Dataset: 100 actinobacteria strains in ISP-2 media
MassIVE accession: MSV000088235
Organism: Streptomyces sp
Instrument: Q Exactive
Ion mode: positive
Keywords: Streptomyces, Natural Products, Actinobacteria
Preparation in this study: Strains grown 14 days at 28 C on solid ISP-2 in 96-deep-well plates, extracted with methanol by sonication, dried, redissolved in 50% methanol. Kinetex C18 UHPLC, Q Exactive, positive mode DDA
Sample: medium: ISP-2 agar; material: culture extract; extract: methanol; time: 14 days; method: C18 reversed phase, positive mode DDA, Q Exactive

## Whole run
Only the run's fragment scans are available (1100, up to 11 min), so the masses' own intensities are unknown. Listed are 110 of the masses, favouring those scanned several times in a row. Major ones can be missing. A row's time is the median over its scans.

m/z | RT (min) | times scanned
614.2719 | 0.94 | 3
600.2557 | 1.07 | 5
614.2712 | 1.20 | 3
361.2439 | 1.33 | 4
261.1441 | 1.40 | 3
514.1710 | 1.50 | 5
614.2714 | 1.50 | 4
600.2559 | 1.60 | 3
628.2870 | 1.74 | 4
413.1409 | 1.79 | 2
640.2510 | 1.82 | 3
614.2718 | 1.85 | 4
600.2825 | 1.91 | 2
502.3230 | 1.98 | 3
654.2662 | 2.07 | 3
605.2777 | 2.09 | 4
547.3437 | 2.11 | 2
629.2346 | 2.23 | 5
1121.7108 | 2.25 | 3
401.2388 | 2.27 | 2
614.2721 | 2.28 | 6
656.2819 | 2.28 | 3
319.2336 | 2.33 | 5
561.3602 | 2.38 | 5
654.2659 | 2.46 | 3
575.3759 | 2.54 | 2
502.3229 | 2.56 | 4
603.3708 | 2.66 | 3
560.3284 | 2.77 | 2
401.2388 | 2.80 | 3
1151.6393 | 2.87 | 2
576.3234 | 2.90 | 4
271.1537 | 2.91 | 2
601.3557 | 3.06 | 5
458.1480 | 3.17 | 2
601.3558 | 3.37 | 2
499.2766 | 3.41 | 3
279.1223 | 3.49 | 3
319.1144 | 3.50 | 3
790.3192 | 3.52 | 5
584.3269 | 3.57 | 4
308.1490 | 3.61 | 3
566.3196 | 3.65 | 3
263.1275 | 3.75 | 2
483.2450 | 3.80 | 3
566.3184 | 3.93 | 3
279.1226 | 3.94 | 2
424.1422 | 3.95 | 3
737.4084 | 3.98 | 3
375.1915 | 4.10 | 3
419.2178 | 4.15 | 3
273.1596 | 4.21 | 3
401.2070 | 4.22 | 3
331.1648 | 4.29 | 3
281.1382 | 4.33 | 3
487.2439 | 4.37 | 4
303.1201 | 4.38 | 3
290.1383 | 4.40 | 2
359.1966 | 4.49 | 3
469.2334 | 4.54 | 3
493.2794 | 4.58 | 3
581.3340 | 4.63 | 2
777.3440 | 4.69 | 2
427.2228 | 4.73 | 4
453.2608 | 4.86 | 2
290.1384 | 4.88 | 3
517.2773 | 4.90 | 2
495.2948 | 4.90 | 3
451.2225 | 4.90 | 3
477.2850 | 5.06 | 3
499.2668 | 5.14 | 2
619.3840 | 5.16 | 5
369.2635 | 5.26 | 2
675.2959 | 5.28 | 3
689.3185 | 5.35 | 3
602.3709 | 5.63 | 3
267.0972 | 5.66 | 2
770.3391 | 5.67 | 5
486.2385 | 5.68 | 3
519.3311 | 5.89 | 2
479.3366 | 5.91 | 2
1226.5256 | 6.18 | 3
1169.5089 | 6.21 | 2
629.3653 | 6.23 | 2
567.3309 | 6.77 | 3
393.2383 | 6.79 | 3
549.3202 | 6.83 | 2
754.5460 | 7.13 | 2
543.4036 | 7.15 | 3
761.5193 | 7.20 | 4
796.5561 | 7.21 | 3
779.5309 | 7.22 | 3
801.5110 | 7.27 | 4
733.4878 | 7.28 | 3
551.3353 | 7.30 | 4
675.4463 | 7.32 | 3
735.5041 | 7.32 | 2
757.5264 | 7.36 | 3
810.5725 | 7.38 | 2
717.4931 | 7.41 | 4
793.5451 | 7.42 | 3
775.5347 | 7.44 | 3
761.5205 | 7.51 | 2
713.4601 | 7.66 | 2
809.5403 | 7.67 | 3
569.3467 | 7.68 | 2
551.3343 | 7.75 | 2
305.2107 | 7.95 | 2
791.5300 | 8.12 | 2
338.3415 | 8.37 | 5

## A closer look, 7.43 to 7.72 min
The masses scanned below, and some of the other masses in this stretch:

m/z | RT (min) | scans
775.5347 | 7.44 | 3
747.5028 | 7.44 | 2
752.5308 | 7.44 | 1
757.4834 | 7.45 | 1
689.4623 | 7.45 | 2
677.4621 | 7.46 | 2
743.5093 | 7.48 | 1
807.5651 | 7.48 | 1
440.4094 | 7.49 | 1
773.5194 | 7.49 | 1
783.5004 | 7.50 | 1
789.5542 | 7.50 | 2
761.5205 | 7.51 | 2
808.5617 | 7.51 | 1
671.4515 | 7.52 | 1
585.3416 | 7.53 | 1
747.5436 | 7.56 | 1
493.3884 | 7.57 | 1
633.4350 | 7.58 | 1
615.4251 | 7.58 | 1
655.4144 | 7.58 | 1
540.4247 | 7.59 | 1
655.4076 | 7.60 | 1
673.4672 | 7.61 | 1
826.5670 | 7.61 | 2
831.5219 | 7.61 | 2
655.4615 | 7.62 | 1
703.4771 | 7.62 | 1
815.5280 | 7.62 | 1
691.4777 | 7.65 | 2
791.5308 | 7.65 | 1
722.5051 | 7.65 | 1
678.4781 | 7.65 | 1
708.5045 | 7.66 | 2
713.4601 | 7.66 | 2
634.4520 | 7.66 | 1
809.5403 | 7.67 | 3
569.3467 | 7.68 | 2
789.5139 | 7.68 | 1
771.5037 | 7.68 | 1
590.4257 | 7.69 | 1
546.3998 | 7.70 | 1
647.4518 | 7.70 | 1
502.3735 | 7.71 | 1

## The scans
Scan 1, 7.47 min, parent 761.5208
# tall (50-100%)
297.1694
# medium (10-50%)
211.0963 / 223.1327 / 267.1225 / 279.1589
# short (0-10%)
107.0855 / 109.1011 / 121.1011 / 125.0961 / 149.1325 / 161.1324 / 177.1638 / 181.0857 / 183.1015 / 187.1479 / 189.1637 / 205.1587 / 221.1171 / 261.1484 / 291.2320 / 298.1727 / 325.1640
Best ion formula, uncertain: C44H73O10+. This scan alone may not settle the call. (p = 0.76).
Fragment ions:
- 107.0855 C8H11+
- 109.1011 C8H13+
- 121.1011 C9H13+
- 125.0961 C8H13O+
- 149.1325 C11H17+
- 161.1324 C12H17+
- 183.1015 C10H15O3+
- 187.1479 C14H19+
- 205.1587 C14H21O+
- 211.0963 C11H15O4+
- 221.1171 C13H17O3+
- 223.1327 C13H19O3+
- 267.1225 C14H19O5+
- 279.1589 C16H23O4+
- 297.1694 C16H25O5+
- 325.1640 C17H25O6+

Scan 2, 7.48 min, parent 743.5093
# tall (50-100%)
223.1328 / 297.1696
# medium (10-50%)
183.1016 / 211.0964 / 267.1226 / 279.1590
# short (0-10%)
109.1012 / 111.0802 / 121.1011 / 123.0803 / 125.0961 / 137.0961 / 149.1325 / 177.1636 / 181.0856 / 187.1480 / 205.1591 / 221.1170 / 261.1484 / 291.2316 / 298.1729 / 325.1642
Formula candidates: C44H71O9+, score 0.69. Top candidate: [M+H]+ of C44H70O9. Under C44H71O9+: peaks explained: 325.1642 C17H25O6+, 297.1696 C16H25O5+, 291.2316 C19H31O2+, 279.1590 C16H23O4+, 267.1226 C14H19O5+, 261.1484 C16H21O3+, 223.1328 C13H19O3+, 221.1170 C13H17O3+, 211.0964 C11H15O4+, 205.1591 C14H21O+, 187.1480 C14H19+, 183.1016 C10H15O3+, 181.0856 C10H13O3+, 177.1636 C13H21+, 149.1325 C11H17+, 125.0961 C8H13O+, 121.1011 C9H13+, 109.1012 C8H13+.

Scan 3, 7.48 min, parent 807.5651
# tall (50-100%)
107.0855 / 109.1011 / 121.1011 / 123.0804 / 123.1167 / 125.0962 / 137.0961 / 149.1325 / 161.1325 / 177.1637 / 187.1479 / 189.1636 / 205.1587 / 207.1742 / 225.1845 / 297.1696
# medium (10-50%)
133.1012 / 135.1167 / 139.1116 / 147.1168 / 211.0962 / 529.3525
Fragments with one fitting formula: 161.1325 C12H17+, 149.1325 C11H17+, 147.1168 C11H15+, 139.1116 C9H15O+, 137.0961 C9H13O+, 135.1167 C10H15+, 133.1012 C10H13+, 125.0962 C8H13O+, 123.1167 C9H15+, 121.1011 C9H13+, 109.1011 C8H13+, 107.0855 C8H11+.

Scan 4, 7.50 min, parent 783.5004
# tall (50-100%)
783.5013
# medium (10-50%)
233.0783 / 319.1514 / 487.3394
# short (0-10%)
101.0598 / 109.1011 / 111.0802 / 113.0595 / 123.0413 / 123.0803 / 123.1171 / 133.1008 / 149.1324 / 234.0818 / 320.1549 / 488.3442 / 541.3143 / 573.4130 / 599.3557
Fragments with one fitting formula: 113.0595 C6H9O2+.

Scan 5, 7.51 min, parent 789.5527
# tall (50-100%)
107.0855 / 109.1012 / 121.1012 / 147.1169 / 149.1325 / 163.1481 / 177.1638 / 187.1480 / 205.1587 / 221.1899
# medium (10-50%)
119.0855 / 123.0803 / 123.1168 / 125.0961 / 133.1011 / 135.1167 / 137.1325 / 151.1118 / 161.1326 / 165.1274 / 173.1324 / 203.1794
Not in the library, but it fragments like Oligomycin C (CCC1C=CC=CCC(C)C(O)C(C)C(=O)C(C)C(O)C(C)C(=O)C(C)C(O)C(C)C=CC(=O)OC2C(C)C(CC1)OC1(CCC(C)C(CC(C)O)O1)C2C) offset by +14.0157 = +CH2. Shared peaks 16, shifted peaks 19. Ion C46H77O10+, neutral C46H76O10. The scaffold is a hypothesis.
Fragment ions:
- 107.0855 C8H11+
- 109.1012 C8H13+
- 119.0855 C9H11+
- 121.1012 C9H13+
- 123.1168 C9H15+
- 125.0961 C8H13O+
- 133.1011 C10H13+
- 135.1167 C10H15+
- 137.1325 C10H17+
- 147.1169 C11H15+
- 149.1325 C11H17+
- 151.1118 C10H15O+
- 161.1326 C12H17+
- 163.1481 C12H19+
- 165.1274 C11H17O+
- 173.1324 C13H17+
- 177.1638 C13H21+
- 187.1480 C14H19+
- 203.1794 C15H23+
- 205.1587 C14H21O+
- 221.1899 C15H25O+

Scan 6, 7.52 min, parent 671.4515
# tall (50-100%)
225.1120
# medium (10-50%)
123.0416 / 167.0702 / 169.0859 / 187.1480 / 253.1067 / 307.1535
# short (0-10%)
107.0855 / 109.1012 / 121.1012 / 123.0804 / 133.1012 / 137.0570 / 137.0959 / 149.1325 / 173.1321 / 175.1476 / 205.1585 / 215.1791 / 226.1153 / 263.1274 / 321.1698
Best ion formula, uncertain: C40H63O8+. (p = 0.59).
Fragment ions:
- 107.0855 C8H11+
- 109.1012 C8H13+
- 121.1012 C9H13+
- 133.1012 C10H13+
- 137.0959 C9H13O+
- 149.1325 C11H17+
- 167.0702 C9H11O3+
- 169.0859 C9H13O3+
- 173.1321 C13H17+
- 175.1476 C13H19+
- 187.1480 C14H19+
- 205.1585 C14H21O+
- 215.1791 C16H23+
- 225.1120 C12H17O4+
- 253.1067 C13H17O5+
- 263.1274 C15H19O4+
- 307.1535 C17H23O5+
- 321.1698 C18H25O5+

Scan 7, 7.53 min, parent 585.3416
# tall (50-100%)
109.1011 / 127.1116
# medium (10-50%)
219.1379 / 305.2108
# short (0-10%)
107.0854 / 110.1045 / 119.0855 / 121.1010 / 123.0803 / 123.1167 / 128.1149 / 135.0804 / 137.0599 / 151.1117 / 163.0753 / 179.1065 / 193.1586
Composition C34H49O8+; not identified further. (p = 0.99). Likely class: Macrolides and analogues.
Fragment ions:
- 109.1011 C8H13+
- 119.0855 C9H11+
- 123.1167 C9H15+
- 127.1116 C8H15O+
- 135.0804 C9H11O+
- 163.0753 C10H11O2+
- 179.1065 C11H15O2+
- 219.1379 C14H19O2+
- 305.2108 C19H29O3+

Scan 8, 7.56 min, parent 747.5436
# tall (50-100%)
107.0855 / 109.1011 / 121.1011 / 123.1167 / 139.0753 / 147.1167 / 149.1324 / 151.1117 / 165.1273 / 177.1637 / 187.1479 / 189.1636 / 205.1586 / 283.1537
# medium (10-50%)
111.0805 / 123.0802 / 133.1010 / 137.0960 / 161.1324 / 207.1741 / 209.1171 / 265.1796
Fragments with one fitting formula: 165.1273 C11H17O+, 161.1324 C12H17+, 151.1117 C10H15O+, 149.1324 C11H17+, 147.1167 C11H15+, 137.0960 C9H13O+, 133.1010 C10H13+, 123.1167 C9H15+, 121.1011 C9H13+, 111.0805 C7H11O+, 109.1011 C8H13+, 107.0855 C8H11+. Formula candidates: C43H76N2O6P+, score 0.13.

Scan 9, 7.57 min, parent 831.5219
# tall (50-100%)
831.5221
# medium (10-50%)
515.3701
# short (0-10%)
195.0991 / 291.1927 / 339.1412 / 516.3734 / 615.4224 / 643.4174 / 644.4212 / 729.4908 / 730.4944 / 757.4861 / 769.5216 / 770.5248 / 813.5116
Ion C45H76NaO12+, likely [M+Na]+ of C45H76O12; structure open. This ion alone may not settle the call. (p = 0.92).
Fragment ions:
- 195.0991 C9H16NaO3+
- 291.1927 C16H28NaO3+
- 339.1412 C15H24NaO7+
- 515.3701 C30H52NaO5+
- 615.4224 C35H60NaO7+
- 769.5216 C44H74NaO9+ loss of CH2O3
- 813.5116 C45H74NaO11+ loss of H2O
- 831.5221 precursor

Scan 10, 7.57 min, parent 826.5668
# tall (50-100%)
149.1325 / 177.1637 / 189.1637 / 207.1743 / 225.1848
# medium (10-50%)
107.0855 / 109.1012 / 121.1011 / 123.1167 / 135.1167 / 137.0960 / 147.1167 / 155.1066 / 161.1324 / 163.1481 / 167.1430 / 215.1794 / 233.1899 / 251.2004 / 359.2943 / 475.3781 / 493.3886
Elutes with scan 9, and together they fit one molecule, C45H76O12, as [M+Na]+ there and [M+NH4]+ here. The ion is then C45H80NO12+.
Fragment ions:
- 107.0855 C8H11+
- 109.1012 C8H13+
- 121.1011 C9H13+
- 123.1167 C9H15+
- 135.1167 C10H15+
- 137.0960 C9H13O+
- 147.1167 C11H15+
- 149.1325 C11H17+
- 155.1066 C9H15O2+
- 161.1324 C12H17+
- 163.1481 C12H19+
- 167.1430 C11H19O+
- 177.1637 C13H21+
- 189.1637 C14H21+
- 207.1743 C14H23O+
- 215.1794 C16H23+
- 225.1848 C14H25O2+
- 233.1899 C16H25O+
- 251.2004 C16H27O2+
- 359.2943 C24H39O2+
- 475.3781 C30H51O4+
- 493.3886 C30H53O5+

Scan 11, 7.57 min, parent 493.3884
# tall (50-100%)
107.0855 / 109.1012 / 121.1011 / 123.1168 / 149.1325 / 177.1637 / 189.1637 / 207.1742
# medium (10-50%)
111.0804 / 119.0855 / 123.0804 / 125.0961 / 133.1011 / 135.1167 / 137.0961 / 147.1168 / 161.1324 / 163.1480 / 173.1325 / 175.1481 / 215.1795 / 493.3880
Composition C30H53O5+; not identified further. (p = 0.95).
Fragment ions:
- 107.0855 C8H11+
- 109.1012 C8H13+
- 111.0804 C7H11O+
- 119.0855 C9H11+
- 121.1011 C9H13+
- 123.1168 C9H15+
- 125.0961 C8H13O+
- 133.1011 C10H13+
- 135.1167 C10H15+
- 137.0961 C9H13O+
- 147.1168 C11H15+
- 149.1325 C11H17+
- 161.1324 C12H17+
- 163.1480 C12H19+
- 173.1325 C13H17+
- 175.1481 C13H19+
- 177.1637 C13H21+
- 189.1637 C14H21+
- 207.1742 C14H23O+
- 215.1795 C16H23+
- 493.3880 precursor

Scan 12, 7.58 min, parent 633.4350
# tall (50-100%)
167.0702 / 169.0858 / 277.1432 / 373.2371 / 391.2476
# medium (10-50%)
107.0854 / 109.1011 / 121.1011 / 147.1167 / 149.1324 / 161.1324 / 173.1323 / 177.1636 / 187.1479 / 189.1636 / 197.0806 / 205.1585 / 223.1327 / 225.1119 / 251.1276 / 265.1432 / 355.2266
Composition C37H61O8+; not identified further. (p = 0.95).
Fragment ions:
- 107.0854 C8H11+
- 109.1011 C8H13+
- 121.1011 C9H13+
- 147.1167 C11H15+
- 149.1324 C11H17+
- 161.1324 C12H17+
- 167.0702 C9H11O3+
- 169.0858 C9H13O3+
- 173.1323 C13H17+
- 177.1636 C13H21+
- 187.1479 C14H19+
- 189.1636 C14H21+
- 197.0806 C10H13O4+
- 205.1585 C14H21O+
- 223.1327 C13H19O3+
- 225.1119 C12H17O4+
- 251.1276 C14H19O4+
- 265.1432 C15H21O4+
- 277.1432 C16H21O4+
- 355.2266 C23H31O3+
- 373.2371 C23H33O4+
- 391.2476 C23H35O5+

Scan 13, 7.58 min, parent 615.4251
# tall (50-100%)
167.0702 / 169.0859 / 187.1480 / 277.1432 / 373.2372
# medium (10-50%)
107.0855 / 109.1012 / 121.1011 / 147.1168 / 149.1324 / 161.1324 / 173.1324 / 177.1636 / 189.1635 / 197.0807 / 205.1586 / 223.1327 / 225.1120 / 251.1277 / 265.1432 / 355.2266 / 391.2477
Best ion formula, uncertain: C37H59O7+. (p = 0.64).
Fragment ions:
- 107.0855 C8H11+
- 109.1012 C8H13+
- 121.1011 C9H13+
- 147.1168 C11H15+
- 149.1324 C11H17+
- 161.1324 C12H17+
- 167.0702 C9H11O3+
- 169.0859 C9H13O3+
- 173.1324 C13H17+
- 177.1636 C13H21+
- 187.1480 C14H19+
- 189.1635 C14H21+
- 197.0807 C10H13O4+
- 205.1586 C14H21O+
- 223.1327 C13H19O3+
- 225.1120 C12H17O4+
- 251.1277 C14H19O4+
- 265.1432 C15H21O4+
- 277.1432 C16H21O4+
- 355.2266 C23H31O3+
- 373.2372 C23H33O4+
- 391.2477 C23H35O5+

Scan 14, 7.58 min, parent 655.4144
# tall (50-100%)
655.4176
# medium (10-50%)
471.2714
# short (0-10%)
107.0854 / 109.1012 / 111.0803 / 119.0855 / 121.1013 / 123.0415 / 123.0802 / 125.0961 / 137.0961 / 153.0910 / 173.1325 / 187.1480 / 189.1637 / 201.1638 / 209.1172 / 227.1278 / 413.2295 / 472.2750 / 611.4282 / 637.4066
Best ion formula, uncertain: C37H60NaO8+. This ion alone may not settle the call. (p = 0.88).
Fragment ions:
- 107.0854 C8H11+
- 109.1012 C8H13+
- 111.0803 C7H11O+
- 119.0855 C9H11+
- 121.1013 C9H13+
- 123.0415 C5H8NaO2+
- 125.0961 C8H13O+
- 137.0961 C9H13O+
- 153.0910 C9H13O2+
- 173.1325 C13H17+
- 187.1480 C14H19+
- 189.1637 C14H21+
- 201.1638 C15H21+
- 209.1172 C12H17O3+
- 227.1278 C12H19O4+
- 413.2295 C23H34NaO5+
- 471.2714 C26H40NaO6+
- 611.4282 C36H60NaO6+ loss of CO2
- 637.4066 C37H58NaO7+ loss of H2O
- 655.4176 precursor

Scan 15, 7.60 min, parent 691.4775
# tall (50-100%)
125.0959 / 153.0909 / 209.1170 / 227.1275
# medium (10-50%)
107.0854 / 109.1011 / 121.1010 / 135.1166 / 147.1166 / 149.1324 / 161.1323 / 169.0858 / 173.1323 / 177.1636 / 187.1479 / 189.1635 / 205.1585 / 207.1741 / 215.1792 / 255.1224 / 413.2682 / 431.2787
Composition C40H67O9+; not identified further. This ion alone may not settle the call. (p = 0.95).
Fragment ions:
- 107.0854 C8H11+
- 109.1011 C8H13+
- 121.1010 C9H13+
- 125.0959 C8H13O+
- 135.1166 C10H15+
- 147.1166 C11H15+
- 149.1324 C11H17+
- 153.0909 C9H13O2+
- 161.1323 C12H17+
- 169.0858 C9H13O3+
- 173.1323 C13H17+
- 177.1636 C13H21+
- 187.1479 C14H19+
- 189.1635 C14H21+
- 205.1585 C14H21O+
- 207.1741 C14H23O+
- 209.1170 C12H17O3+
- 215.1792 C16H23+
- 227.1275 C12H19O4+
- 255.1224 C13H19O5+
- 413.2682 C26H37O4+
- 431.2787 C26H39O5+

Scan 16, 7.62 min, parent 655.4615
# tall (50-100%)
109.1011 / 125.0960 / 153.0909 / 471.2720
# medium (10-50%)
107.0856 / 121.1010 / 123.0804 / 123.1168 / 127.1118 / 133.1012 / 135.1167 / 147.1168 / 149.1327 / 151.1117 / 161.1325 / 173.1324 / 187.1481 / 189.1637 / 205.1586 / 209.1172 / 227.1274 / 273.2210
Fragments with one fitting formula: 173.1324 C13H17+, 161.1325 C12H17+, 151.1117 C10H15O+, 149.1327 C11H17+, 147.1168 C11H15+, 135.1167 C10H15+, 133.1012 C10H13+, 127.1118 C8H15O+, 125.0960 C8H13O+, 123.1168 C9H15+, 121.1010 C9H13+, 109.1011 C8H13+, 107.0856 C8H11+.

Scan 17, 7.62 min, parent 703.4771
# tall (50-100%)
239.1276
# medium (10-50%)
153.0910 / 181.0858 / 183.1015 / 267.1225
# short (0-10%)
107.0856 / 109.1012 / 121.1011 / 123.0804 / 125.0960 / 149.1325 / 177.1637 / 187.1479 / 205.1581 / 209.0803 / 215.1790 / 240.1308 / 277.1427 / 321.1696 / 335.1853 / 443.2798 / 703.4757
Best ion formula, uncertain: C41H67O9+. (p = 0.52).
Fragment ions:
- 107.0856 C8H11+
- 109.1012 C8H13+
- 121.1011 C9H13+
- 125.0960 C8H13O+
- 149.1325 C11H17+
- 153.0910 C9H13O2+
- 177.1637 C13H21+
- 181.0858 C10H13O3+
- 183.1015 C10H15O3+
- 187.1479 C14H19+
- 205.1581 C14H21O+
- 209.0803 C11H13O4+
- 215.1790 C16H23+
- 239.1276 C13H19O4+
- 267.1225 C14H19O5+
- 277.1427 C16H21O4+
- 321.1696 C18H25O5+
- 335.1853 C19H27O5+
- 443.2798 C27H39O5+
- 703.4757 precursor

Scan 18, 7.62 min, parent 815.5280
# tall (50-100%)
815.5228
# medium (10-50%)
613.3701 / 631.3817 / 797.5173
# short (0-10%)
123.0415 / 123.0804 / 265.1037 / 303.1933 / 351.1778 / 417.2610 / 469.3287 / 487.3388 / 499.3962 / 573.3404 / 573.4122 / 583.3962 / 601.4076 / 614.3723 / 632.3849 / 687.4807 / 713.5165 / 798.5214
Ion C45H76NaO11+, likely [M+Na]+ of C45H76O11; structure open. (p = 0.97).
Fragment ions:
- 123.0415 C5H8NaO2+
- 265.1037 C12H18NaO5+
- 303.1933 C17H28NaO3+
- 351.1778 C17H28NaO6+
- 417.2610 C23H38NaO5+
- 469.3287 C28H46NaO4+
- 487.3388 C28H48NaO5+
- 499.3962 C27H56NaO6+
- 583.3962 C34H56NaO6+
- 613.3701 C34H54NaO8+
- 797.5173 C45H74NaO10+ loss of H2O
- 815.5228 precursor

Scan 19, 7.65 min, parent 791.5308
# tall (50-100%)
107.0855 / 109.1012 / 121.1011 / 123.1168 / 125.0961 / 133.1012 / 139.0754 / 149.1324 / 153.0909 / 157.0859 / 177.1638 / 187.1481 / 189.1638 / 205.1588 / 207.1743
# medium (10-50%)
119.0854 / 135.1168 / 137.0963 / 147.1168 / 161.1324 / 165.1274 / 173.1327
[M+H]+ of C45H74O11: oligomycin A, CCC1C=CC=CCC(C)C(O)C(C)(O)C(=O)C(C)C(O)C(C)C(=O)C(C)C(O)C(C)C=CC(=O)OC2C(C)C(CC1)OC1(CCC(C)C(CC(C)O)O1)C2C, or an isomer much like it. (p = 0.95).
Fragment ions:
- 107.0855 C8H11+
- 109.1012 C8H13+
- 119.0854 C9H11+
- 121.1011 C9H13+
- 123.1168 C9H15+
- 125.0961 C8H13O+
- 133.1012 C10H13+
- 135.1168 C10H15+
- 137.0963 C9H13O+
- 139.0754 C8H11O2+
- 147.1168 C11H15+
- 149.1324 C11H17+
- 153.0909 C9H13O2+
- 157.0859 C8H13O3+
- 161.1324 C12H17+
- 165.1274 C11H17O+
- 173.1327 C13H17+
- 177.1638 C13H21+
- 187.1481 C14H19+
- 189.1638 C14H21+
- 205.1588 C14H21O+
- 207.1743 C14H23O+
Ranked candidates for C45H74O11 [M+H]+:
- oligomycin A, CCC1C=CC=CCC(C)C(O)C(C)(O)C(=O)C(C)C(O)C(C)C(=O)C(C)C(O)C(C)C=CC(=O)OC2C(C)C(CC1)OC1(CCC(C)C(CC(C)O)O1)C2C: 0.11
- other: 0.89

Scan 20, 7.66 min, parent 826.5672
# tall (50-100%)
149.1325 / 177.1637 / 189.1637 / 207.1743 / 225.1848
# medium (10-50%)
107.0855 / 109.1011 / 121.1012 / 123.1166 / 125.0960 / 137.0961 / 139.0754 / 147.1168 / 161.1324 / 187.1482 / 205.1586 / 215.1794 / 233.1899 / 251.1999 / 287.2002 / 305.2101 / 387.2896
Comes out with scan 9, and the two masses fit one molecule, C45H76O12, as [M+Na]+ there and [M+NH4]+ here. That would make the ion C45H80NO12+.
Fragment ions:
- 107.0855 C8H11+
- 109.1011 C8H13+
- 121.1012 C9H13+
- 123.1166 C9H15+
- 125.0960 C8H13O+
- 137.0961 C9H13O+
- 139.0754 C8H11O2+
- 147.1168 C11H15+
- 149.1325 C11H17+
- 161.1324 C12H17+
- 177.1637 C13H21+
- 187.1482 C14H19+
- 189.1637 C14H21+
- 205.1586 C14H21O+
- 207.1743 C14H23O+
- 215.1794 C16H23+
- 225.1848 C14H25O2+
- 233.1899 C16H25O+
- 251.1999 C16H27O2+
- 287.2002 C19H27O2+
- 305.2101 C19H29O3+
- 387.2896 C25H39O3+

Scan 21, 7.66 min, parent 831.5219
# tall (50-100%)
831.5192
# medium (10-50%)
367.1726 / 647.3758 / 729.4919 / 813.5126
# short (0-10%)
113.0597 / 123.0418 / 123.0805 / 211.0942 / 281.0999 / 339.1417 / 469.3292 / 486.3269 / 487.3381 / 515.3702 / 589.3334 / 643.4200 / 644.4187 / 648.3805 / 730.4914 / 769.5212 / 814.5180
Best ion formula, uncertain: C45H76NaO12+. (p = 0.65).
Fragment ions:
- 113.0597 C6H9O2+
- 123.0418 C5H8NaO2+
- 211.0942 C9H16NaO4+
- 281.0999 C12H18NaO6+
- 339.1417 C15H24NaO7+
- 367.1726 C17H28NaO7+
- 487.3381 C28H48NaO5+
- 515.3702 C30H52NaO5+
- 589.3334 C31H50NaO9+
- 647.3758 C34H56NaO10+
- 769.5212 C44H74NaO9+ loss of CH2O3
- 813.5126 C45H74NaO11+ loss of H2O
- 831.5192 precursor

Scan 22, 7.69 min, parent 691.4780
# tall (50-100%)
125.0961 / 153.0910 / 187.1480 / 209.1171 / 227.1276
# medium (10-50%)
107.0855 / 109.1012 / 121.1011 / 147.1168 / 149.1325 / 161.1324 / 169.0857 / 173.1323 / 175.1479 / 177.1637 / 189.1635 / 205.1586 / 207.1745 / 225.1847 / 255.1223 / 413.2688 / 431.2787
Composition C40H67O9+; not identified further. This ion alone may not settle the call. (p = 0.90).
Fragment ions:
- 107.0855 C8H11+
- 109.1012 C8H13+
- 121.1011 C9H13+
- 125.0961 C8H13O+
- 147.1168 C11H15+
- 149.1325 C11H17+
- 153.0910 C9H13O2+
- 161.1324 C12H17+
- 169.0857 C9H13O3+
- 173.1323 C13H17+
- 175.1479 C13H19+
- 177.1637 C13H21+
- 187.1480 C14H19+
- 189.1635 C14H21+
- 205.1586 C14H21O+
- 207.1745 C14H23O+
- 209.1171 C12H17O3+
- 225.1847 C14H25O2+
- 227.1276 C12H19O4+
- 255.1223 C13H19O5+
- 413.2688 C26H37O4+
- 431.2787 C26H39O5+

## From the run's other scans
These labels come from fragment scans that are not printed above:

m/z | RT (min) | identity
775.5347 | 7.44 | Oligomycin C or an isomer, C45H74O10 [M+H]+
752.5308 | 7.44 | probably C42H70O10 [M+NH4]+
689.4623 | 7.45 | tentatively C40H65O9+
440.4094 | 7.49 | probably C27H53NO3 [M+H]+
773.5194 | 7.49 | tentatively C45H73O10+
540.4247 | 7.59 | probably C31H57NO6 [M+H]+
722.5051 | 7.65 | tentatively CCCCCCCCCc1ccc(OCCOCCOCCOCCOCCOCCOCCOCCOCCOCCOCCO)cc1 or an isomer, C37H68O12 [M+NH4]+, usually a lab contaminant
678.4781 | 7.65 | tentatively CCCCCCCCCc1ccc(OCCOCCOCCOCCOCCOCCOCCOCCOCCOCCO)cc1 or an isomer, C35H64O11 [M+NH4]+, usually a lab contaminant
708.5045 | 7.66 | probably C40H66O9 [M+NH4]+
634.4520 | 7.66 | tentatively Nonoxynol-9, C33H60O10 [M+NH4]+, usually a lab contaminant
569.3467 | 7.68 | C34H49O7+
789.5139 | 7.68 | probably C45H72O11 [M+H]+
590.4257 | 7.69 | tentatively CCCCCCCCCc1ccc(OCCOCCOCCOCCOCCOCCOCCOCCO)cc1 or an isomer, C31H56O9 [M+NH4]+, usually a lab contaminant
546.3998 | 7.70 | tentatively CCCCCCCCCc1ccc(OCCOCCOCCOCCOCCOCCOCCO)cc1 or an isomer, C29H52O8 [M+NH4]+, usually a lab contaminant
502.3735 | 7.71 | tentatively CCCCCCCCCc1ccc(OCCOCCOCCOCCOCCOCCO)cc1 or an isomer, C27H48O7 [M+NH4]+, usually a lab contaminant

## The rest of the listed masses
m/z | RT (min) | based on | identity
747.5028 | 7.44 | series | probably an ethoxylated polymer, one of a series 44.026 Da apart in neutral mass
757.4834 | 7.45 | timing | probably [M+Na]+ of the molecule that gives 752.5308 (C42H70O10)
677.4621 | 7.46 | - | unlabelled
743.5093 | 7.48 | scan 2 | unlabelled
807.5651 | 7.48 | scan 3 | unlabelled
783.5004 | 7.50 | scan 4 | unlabelled
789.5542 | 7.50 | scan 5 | C46H77O10+
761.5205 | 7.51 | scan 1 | tentatively C44H73O10+
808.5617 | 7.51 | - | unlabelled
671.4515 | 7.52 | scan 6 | tentatively C40H63O8+
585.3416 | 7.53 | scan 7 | C34H49O8+
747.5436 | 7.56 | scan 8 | unlabelled
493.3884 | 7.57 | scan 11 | C30H53O5+
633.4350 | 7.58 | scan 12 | C37H61O8+
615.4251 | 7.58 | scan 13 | tentatively C37H59O7+, in a PEG-type series, so probably a contaminant
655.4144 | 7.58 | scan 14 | tentatively C37H60NaO8+
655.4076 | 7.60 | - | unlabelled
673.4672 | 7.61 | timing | probably [M+H-H2O]+ of the molecule that gives 708.5045 (C40H66O9)
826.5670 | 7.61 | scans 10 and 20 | probably C45H76O12 [M+NH4]+
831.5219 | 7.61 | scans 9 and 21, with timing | probably [M+Na]+ of the molecule that gives 826.5670 (C45H76O12)
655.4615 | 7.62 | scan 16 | unlabelled
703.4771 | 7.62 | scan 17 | tentatively C41H67O9+, in a PEG-type series, so probably a contaminant
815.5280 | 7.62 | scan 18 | probably C45H76O11 [M+Na]+
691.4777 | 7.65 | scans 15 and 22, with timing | probably [M+H]+ of the molecule that gives 708.5045 (C40H66O9)
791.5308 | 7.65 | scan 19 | oligomycin A or an isomer, C45H74O11 [M+H]+, though it lies in a PEG-type series
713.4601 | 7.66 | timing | probably [M+Na]+ of the molecule that gives 708.5045 (C40H66O9)
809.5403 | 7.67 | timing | probably [M+H]+ of the molecule that gives 826.5670 (C45H76O12)
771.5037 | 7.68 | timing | probably [M+H-H2O]+ of the molecule that gives 789.5139 (C45H72O11)
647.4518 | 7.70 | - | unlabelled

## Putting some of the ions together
- At 7.44 min, 2 masses probably come from one molecule, C42H70O10: 752.5308 [M+NH4]+ and 757.4834 [M+Na]+.
- At 7.61 min, 3 masses probably come from one molecule, C45H76O12: 826.5670 [M+NH4]+, 809.5403 [M+H]+ and 831.5219 [M+Na]+.
- At 7.66 min, 4 masses probably come from one molecule, C40H66O9: 708.5045 [M+NH4]+, 691.4777 [M+H]+, 713.4601 [M+Na]+ and 673.4672 [M+H-H2O]+.
- At 7.68 min, 2 masses probably come from one molecule, C45H72O11: 789.5139 [M+H]+ and 771.5037 [M+H-H2O]+.